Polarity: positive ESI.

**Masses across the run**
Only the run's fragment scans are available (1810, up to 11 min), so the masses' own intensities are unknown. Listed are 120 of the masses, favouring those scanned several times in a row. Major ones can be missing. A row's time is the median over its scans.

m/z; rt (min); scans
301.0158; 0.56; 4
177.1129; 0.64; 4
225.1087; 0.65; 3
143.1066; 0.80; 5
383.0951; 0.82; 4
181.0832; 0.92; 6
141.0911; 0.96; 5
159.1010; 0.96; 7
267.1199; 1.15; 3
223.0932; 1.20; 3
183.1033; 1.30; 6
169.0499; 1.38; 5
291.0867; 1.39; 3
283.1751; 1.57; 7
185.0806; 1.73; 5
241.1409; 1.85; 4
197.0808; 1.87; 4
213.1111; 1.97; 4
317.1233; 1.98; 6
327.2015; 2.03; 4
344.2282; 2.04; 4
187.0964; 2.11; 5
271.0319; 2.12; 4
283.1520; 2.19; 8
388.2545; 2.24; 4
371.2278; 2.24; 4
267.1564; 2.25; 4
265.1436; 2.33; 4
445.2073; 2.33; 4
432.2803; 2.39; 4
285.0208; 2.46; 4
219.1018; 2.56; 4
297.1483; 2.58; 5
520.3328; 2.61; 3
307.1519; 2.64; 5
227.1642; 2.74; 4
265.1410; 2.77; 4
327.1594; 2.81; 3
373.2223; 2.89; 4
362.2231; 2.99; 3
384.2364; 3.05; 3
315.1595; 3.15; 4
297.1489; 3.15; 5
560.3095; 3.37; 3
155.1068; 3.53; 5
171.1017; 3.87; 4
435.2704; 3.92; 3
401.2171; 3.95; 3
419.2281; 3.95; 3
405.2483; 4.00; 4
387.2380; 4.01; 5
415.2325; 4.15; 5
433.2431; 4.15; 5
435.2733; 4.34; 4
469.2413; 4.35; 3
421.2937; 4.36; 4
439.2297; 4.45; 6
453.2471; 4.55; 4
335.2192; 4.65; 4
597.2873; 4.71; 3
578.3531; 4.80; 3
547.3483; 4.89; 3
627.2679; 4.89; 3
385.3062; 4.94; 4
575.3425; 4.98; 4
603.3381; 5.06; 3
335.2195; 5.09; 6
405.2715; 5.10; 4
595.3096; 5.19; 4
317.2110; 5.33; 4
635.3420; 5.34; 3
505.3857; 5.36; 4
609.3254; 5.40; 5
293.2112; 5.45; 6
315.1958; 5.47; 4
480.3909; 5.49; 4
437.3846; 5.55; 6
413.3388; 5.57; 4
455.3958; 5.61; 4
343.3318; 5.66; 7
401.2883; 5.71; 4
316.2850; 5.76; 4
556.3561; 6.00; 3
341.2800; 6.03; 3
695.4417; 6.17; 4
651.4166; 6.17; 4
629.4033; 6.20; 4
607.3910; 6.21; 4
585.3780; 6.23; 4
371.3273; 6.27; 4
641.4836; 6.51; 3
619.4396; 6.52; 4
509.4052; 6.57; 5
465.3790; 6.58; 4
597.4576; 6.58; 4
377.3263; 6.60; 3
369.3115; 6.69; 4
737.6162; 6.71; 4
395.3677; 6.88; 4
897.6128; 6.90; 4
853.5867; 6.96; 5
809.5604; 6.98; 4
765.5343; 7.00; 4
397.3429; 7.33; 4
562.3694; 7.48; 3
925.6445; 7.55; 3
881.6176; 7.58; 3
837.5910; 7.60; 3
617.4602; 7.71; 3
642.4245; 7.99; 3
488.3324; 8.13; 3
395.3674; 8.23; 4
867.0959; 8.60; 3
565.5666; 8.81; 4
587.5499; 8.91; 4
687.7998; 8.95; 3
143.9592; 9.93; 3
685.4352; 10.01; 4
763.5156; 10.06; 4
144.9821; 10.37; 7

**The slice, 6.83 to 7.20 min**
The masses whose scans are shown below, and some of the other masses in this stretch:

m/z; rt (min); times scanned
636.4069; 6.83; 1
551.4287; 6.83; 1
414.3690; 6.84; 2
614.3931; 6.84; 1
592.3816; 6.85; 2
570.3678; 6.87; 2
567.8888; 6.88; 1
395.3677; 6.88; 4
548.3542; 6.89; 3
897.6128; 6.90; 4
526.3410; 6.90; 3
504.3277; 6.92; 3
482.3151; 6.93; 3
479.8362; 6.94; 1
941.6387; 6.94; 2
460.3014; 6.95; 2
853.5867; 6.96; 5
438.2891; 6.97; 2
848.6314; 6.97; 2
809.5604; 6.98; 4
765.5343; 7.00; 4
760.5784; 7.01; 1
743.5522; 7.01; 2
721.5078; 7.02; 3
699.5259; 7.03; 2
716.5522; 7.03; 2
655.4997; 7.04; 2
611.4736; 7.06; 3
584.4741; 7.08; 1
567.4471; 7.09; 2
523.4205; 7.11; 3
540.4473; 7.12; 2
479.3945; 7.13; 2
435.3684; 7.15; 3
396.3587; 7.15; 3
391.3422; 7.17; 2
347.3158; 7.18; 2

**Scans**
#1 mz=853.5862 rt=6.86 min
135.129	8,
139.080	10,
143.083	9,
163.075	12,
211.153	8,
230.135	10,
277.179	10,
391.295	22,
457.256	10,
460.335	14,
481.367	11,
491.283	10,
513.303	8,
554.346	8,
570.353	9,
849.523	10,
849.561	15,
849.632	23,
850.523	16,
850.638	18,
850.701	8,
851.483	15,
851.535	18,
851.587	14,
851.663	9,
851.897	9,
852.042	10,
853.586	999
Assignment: Best ion formula, uncertain: C42H86NaO15+. Another ion of the same compound would help confirm this.

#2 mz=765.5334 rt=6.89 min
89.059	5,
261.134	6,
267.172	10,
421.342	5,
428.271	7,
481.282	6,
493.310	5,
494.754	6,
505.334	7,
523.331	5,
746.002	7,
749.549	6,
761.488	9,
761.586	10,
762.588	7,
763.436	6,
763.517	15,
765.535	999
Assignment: Best ion formula, uncertain: C38H78NaO13+. Another ion of the same compound would help confirm this.

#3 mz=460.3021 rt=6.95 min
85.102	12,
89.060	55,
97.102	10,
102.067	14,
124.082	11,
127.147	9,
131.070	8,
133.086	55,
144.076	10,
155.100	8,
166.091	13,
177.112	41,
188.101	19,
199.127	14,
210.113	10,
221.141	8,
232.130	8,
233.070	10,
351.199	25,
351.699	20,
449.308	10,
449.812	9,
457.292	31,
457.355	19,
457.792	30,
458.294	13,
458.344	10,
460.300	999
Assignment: Small ions: 144.076 C5H10N3O2+, 133.086 C6H13O3+, 97.102 C7H13+, 89.060 C4H9O2+. Formula: undetermined. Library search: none.

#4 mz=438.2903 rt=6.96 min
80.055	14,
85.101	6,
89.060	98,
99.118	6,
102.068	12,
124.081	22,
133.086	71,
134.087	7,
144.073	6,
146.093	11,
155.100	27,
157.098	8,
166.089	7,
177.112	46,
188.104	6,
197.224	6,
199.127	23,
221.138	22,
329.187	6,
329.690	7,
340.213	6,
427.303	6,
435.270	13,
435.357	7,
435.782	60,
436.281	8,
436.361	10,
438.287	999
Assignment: Small ions: 133.086 C6H13O3+, 89.060 C4H9O2+, 85.101 C6H13+. Formula: undetermined. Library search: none.

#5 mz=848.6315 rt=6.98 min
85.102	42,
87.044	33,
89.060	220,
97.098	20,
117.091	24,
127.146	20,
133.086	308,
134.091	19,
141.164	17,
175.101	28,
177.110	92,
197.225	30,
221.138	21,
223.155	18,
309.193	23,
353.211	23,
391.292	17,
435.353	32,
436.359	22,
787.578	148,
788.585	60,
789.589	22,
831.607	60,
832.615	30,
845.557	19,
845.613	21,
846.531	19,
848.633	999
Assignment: C42H90NO15+; most likely C42H86O15 as [M+NH4]+. No structure assigned. (p = 0.78). Class: Organooxygen compounds.
Fragment ions: 85.102: C6H13+; 87.044: C4H7O2+; 89.060: C4H9O2+; 117.091: C6H13O2+; 133.086: C6H13O3+; 141.164: C10H21+; 197.225: C14H29+; 221.138: C10H21O5+; 353.211: C23H29O3+; 436.359: C30H46NO+; 787.578: C40H83O14+ (loss of C2H7NO); 831.607: C42H87O15+ (loss of NH3); 848.633: C42H90NO15+ (precursor)
Possible structures for C42H86O15 [M+NH4]+ (probability): CCCCCCCCCCCCCCOCCOCCOCCOCCOCCOCCOCCOCCOCCOCCOCCOCCOCCOCCO 0.38; other 0.62

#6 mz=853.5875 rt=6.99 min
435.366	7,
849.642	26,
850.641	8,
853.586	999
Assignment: Appears at about the same time as scan 5, and the two masses fit one molecule, C42H86O15, as [M+NH4]+ there and [M+Na]+ here. So this ion is probably C42H86NaO15+.

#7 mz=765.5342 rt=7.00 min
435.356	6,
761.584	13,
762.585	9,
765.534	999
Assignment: Best ion formula, uncertain: C38H78NaO13+. Another ion of the same compound would help confirm this.

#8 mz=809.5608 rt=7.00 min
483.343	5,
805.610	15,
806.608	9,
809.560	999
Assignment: Best ion formula, uncertain: C40H82NaO14+. Another ion of the same compound would help confirm this.

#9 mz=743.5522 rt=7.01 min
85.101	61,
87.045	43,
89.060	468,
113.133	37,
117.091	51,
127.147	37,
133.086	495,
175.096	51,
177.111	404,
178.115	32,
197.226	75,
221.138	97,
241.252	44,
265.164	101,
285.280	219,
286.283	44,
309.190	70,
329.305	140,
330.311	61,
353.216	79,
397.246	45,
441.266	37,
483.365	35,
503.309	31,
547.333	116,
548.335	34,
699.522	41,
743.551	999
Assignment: C38H79O13+; most likely C38H78O13 as [M+H]+. No structure assigned. (p = 0.81). Class: Organooxygen compounds.
Fragment ions: 85.101: C6H13+; 87.045: C4H7O2+; 89.060: C4H9O2+; 113.133: C8H17+; 117.091: C6H13O2+; 127.147: C9H19+; 133.086: C6H13O3+; 175.096: C8H15O4+; 197.226: C14H29+; 221.138: C10H21O5+; 241.252: C16H33O+; 265.164: C12H25O6+; 285.280: C18H37O2+; 309.190: C14H29O7+; 329.305: C20H41O3+; 353.216: C16H33O8+; 547.333: C24H51O13+; 699.522: C36H75O12+ (loss of C2H4O); 743.551: C38H79O13+ (precursor)
Possible structures for C38H78O13 [M+H]+ (probability): CCCCCCCCCCCCCCOCCOCCOCCOCCOCCOCCOCCOCCOCCOCCOCCOCCO 0.46; other 0.54

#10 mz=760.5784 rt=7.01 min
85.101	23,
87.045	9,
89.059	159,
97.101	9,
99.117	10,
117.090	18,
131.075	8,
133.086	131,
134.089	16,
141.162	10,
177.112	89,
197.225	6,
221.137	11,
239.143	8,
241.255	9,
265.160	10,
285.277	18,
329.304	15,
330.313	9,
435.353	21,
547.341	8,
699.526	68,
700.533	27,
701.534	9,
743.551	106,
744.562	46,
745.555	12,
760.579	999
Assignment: Elutes with scan 9, and together they fit one molecule, C38H78O13, as [M+H]+ there and [M+NH4]+ here. [M+NH4]+ of C38H78O13; a weak lead is CCCCCCCCCCCCCCOCCOCCOCCOCCOCCOCCOCCOCCOCCOCCOCCOCCO or something close to it. (p = 0.51). Class: Organooxygen compounds.
Fragment ions: 85.101: C6H13+; 89.059: C4H9O2+; 97.101: C7H13+; 99.117: C7H15+; 133.086: C6H13O3+; 239.143: C17H19O+; 265.160: C19H21O+; 329.304: C20H41O3+; 699.526: C36H75O12+ (loss of C2H7NO); 743.551: C38H79O13+ (loss of NH3); 760.579: C38H82NO13+ (precursor)
Possible structures for C38H78O13 [M+NH4]+ (probability): CCCCCCCCCCCCCCOCCOCCOCCOCCOCCOCCOCCOCCOCCOCCOCCOCCO 0.40; other 0.60

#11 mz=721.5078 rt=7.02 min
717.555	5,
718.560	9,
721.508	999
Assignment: Ion formula C36H74NaO12+; adduct and structure open. Another ion of the same compound would help confirm this.

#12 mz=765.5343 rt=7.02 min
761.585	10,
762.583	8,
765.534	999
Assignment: Appears at about the same time as scan 10, and together they fit one molecule, C38H78O13, as [M+NH4]+ there and [M+Na]+ here. That would make the ion C38H78NaO13+.

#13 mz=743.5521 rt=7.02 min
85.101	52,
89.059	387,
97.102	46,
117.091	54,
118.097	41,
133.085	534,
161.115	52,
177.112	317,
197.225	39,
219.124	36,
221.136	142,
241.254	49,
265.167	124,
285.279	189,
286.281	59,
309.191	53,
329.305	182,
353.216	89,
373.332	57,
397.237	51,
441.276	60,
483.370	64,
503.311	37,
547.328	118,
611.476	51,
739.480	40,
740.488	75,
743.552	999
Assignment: Elutes with scan 10, and together they fit one molecule, C38H78O13, as [M+NH4]+ there and [M+H]+ here. That would make the ion C38H79O13+.
Fragment ions: 85.101: C6H13+; 89.059: C4H9O2+; 97.102: C7H13+; 117.091: C6H13O2+; 133.085: C6H13O3+; 285.279: C18H37O2+; 309.191: C14H29O7+; 329.305: C20H41O3+; 353.216: C16H33O8+; 373.332: C22H45O4+; 397.237: C25H33O4+; 743.552: C38H79O13+ (precursor)
Possible structures for C38H78O13 [M+H]+ (probability): CCCCCCCCCCCCCCOCCOCCOCCOCCOCCOCCOCCOCCOCCOCCOCCOCCO 0.46; other 0.54

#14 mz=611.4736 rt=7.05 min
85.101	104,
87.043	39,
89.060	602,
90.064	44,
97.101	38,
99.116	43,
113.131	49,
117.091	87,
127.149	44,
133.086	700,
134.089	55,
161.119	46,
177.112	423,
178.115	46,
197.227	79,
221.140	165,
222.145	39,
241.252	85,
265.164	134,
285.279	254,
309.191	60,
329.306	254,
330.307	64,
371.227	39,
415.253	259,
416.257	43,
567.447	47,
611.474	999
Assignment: [M+H]+ of C32H66O10; probably CCCCCCCCCCCCCCOCCOCCOCCOCCOCCOCCOCCOCCOCCO or a near isomer. (p = 0.72). Class: Organooxygen compounds.
Fragment ions: 85.101: C6H13+; 89.060: C4H9O2+; 97.101: C7H13+; 99.116: C7H15+; 117.091: C6H13O2+; 127.149: C9H19+; 133.086: C6H13O3+; 197.227: C14H29+; 241.252: C16H33O+; 265.164: C12H25O6+; 285.279: C18H37O2+; 309.191: C14H29O7+; 329.306: C20H41O3+; 371.227: C16H35O9+; 415.253: C18H39O10+; 567.447: C30H63O9+ (loss of C2H4O); 611.474: C32H67O10+ (precursor)

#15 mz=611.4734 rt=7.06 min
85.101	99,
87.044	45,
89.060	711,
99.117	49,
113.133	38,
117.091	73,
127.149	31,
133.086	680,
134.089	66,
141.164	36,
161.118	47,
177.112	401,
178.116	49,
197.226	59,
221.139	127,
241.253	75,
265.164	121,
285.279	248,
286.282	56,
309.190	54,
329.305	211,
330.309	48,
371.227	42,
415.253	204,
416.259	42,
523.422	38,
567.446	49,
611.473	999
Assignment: [M+H]+ of C32H66O10; probably CCCCCCCCCCCCCCOCCOCCOCCOCCOCCOCCOCCOCCOCCO or a near isomer. (p = 0.72). Class: Organooxygen compounds.
Fragment ions: 85.101: C6H13+; 87.044: C4H7O2+; 89.060: C4H9O2+; 99.117: C7H15+; 113.133: C8H17+; 117.091: C6H13O2+; 127.149: C9H19+; 133.086: C6H13O3+; 141.164: C10H21+; 161.118: C8H17O3+; 197.226: C14H29+; 221.139: C10H21O5+; 241.253: C16H33O+; 265.164: C12H25O6+; 285.279: C18H37O2+; 309.190: C14H29O7+; 329.305: C20H41O3+; 371.227: C16H35O9+; 415.253: C18H39O10+; 523.422: C28H59O8+ (loss of C4H8O2); 567.446: C30H63O9+ (loss of C2H4O); 611.473: C32H67O10+ (precursor)

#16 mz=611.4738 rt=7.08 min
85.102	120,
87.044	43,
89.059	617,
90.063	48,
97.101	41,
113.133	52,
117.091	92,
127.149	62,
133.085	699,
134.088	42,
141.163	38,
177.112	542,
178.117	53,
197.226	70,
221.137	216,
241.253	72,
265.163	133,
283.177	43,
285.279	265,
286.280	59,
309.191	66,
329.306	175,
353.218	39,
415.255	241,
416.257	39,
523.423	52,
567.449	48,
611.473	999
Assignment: [M+H]+ of C32H66O10; probably CCCCCCCCCCCCCCOCCOCCOCCOCCOCCOCCOCCOCCOCCO or a near isomer. (p = 0.72). Class: Organooxygen compounds.
Fragment ions: 85.102: C6H13+; 87.044: C4H7O2+; 89.059: C4H9O2+; 97.101: C7H13+; 113.133: C8H17+; 117.091: C6H13O2+; 127.149: C9H19+; 133.085: C6H13O3+; 141.163: C10H21+; 197.226: C14H29+; 221.137: C10H21O5+; 241.253: C16H33O+; 265.163: C12H25O6+; 285.279: C18H37O2+; 309.191: C14H29O7+; 329.306: C20H41O3+; 353.218: C16H33O8+; 415.255: C18H39O10+; 523.423: C28H59O8+ (loss of C4H8O2); 567.449: C30H63O9+ (loss of C2H4O); 611.473: C32H67O10+ (precursor)

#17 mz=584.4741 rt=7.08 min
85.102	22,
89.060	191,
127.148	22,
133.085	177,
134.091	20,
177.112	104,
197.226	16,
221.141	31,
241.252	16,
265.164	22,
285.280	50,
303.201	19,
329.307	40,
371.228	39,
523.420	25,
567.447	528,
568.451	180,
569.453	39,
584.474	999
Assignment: [M+NH4]+ of C30H62O9; a weak lead is CCCCCCCCCCCCCCOCCOCCOCCOCCOCCOCCOCCOCCO or something close to it. (p = 0.51). Class: Organooxygen compounds.
Fragment ions: 85.102: C6H13+; 89.060: C4H9O2+; 127.148: C9H19+; 133.085: C6H13O3+; 265.164: C12H25O6+; 371.228: C16H35O9+; 523.420: C28H59O8+ (loss of C2H7NO); 567.447: C30H63O9+ (loss of NH3); 584.474: C30H66NO9+ (precursor)

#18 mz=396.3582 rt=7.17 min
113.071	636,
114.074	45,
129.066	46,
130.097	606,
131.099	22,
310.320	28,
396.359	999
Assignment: C23H46N3O2+; most likely C23H45N3O2 as [M+H]+. No structure assigned. (p = 0.90).
Fragment ions: 113.071: C5H9N2O+; 129.066: C5H9N2O2+; 130.097: C5H12N3O+; 310.320: C19H40N3+ (loss of C4H6O2); 396.359: C23H46N3O2+ (precursor)
Possible structures for C23H45N3O2 [M+H]+ (probability): CCCCCCCCCCCCCCCCCC(=O)NCCN1CCNC1=O (in silico) 0.20; other 0.80

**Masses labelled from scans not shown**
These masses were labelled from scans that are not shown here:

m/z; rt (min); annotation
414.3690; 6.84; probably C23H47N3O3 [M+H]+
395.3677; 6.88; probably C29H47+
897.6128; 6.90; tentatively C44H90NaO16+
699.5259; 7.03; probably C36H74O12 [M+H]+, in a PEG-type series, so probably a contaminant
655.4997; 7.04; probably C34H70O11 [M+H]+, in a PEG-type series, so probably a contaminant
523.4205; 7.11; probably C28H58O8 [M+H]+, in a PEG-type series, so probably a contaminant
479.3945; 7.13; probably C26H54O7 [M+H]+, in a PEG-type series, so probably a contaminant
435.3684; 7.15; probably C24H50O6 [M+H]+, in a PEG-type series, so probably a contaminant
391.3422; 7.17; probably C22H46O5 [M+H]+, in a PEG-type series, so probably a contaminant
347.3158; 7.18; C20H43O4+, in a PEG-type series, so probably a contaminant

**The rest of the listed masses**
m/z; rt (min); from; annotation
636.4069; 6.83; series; probably an ethoxylated polymer, one of a series with steps of C2H4O
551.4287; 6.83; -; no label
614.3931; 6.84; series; probably an ethoxylated polymer, one of a series with steps of C2H4O
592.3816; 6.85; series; probably an ethoxylated polymer, one of a series with steps of C2H4O
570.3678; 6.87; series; probably an ethoxylated polymer, one of a series with steps of C2H4O
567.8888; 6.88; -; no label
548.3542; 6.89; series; probably an ethoxylated polymer, one of a series with steps of C2H4O
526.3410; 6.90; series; probably an ethoxylated polymer, one of a series with steps of C2H4O
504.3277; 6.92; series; probably an ethoxylated polymer, one of a series with steps of C2H4O
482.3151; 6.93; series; probably an ethoxylated polymer, one of a series with steps of C2H4O
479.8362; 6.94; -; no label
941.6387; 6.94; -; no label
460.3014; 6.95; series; probably an ethoxylated polymer, one of a series with steps of C2H4O
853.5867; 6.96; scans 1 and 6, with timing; probably [M+Na]+ of the molecule that gives 848.6314 (C42H86O15)
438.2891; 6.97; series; probably an ethoxylated polymer, one of a series with steps of C2H4O
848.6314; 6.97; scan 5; probably C42H86O15 [M+NH4]+
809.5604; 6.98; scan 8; tentatively C40H82NaO14+
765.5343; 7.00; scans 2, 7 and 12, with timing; probably [M+Na]+ of the molecule that gives 760.5784 (C38H78O13), usually a lab contaminant
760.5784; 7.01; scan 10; tentatively CCCCCCCCCCCCCCOCCOCCOCCOCCOCCOCCOCCOCCOCCOCCOCCOCCO or an isomer, C38H78O13 [M+NH4]+, usually a lab contaminant
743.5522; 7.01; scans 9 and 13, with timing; probably [M+H]+ of the molecule that gives 760.5784 (C38H78O13), usually a lab contaminant
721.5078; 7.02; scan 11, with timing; probably [M+Na]+ of the molecule that gives 699.5259 (C36H74O12), in a PEG-type series, so probably a contaminant
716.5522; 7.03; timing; probably [M+NH4]+ of the molecule that gives 699.5259 (C36H74O12), in a PEG-type series, so probably a contaminant
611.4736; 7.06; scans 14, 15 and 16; likely CCCCCCCCCCCCCCOCCOCCOCCOCCOCCOCCOCCOCCOCCO or an isomer, C32H66O10 [M+H]+, usually a lab contaminant
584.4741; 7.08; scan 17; tentatively CCCCCCCCCCCCCCOCCOCCOCCOCCOCCOCCOCCOCCO or an isomer, C30H62O9 [M+NH4]+, usually a lab contaminant
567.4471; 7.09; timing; probably [M+H]+ of the molecule that gives 584.4741 (tentatively CCCCCCCCCCCCCCOCCOCCOCCOCCOCCOCCOCCOCCO or an isomer), usually a lab contaminant
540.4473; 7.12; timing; probably [M+NH4]+ of the molecule that gives 523.4205 (C28H58O8), in a PEG-type series, so probably a contaminant
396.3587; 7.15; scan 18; probably C23H45N3O2 [M+H]+

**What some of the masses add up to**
- At 6.97 min, 2 masses probably come from one molecule, C42H86O15: 848.6314 [M+NH4]+ and 853.5867 [M+Na]+.
- At 7.01 min, 3 masses probably come from one molecule, tentatively CCCCCCCCCCCCCCOCCOCCOCCOCCOCCOCCOCCOCCOCCOCCOCCOCCO or an isomer (C38H78O13), usually a lab contaminant: 760.5784 [M+NH4]+, 743.5522 [M+H]+ and 765.5343 [M+Na]+.
- At 7.03 min, 3 masses probably come from one molecule, C36H74O12, in a PEG-type series, so probably a contaminant: 699.5259 [M+H]+, 721.5078 [M+Na]+ and 716.5522 [M+NH4]+.
- At 7.08 min, 2 masses probably come from one molecule, tentatively CCCCCCCCCCCCCCOCCOCCOCCOCCOCCOCCOCCOCCO or an isomer (C30H62O9), usually a lab contaminant: 584.4741 [M+NH4]+ and 567.4471 [M+H]+.
- At 7.11 min, 2 masses probably come from one molecule, C28H58O8, in a PEG-type series, so probably a contaminant: 523.4205 [M+H]+ and 540.4473 [M+NH4]+.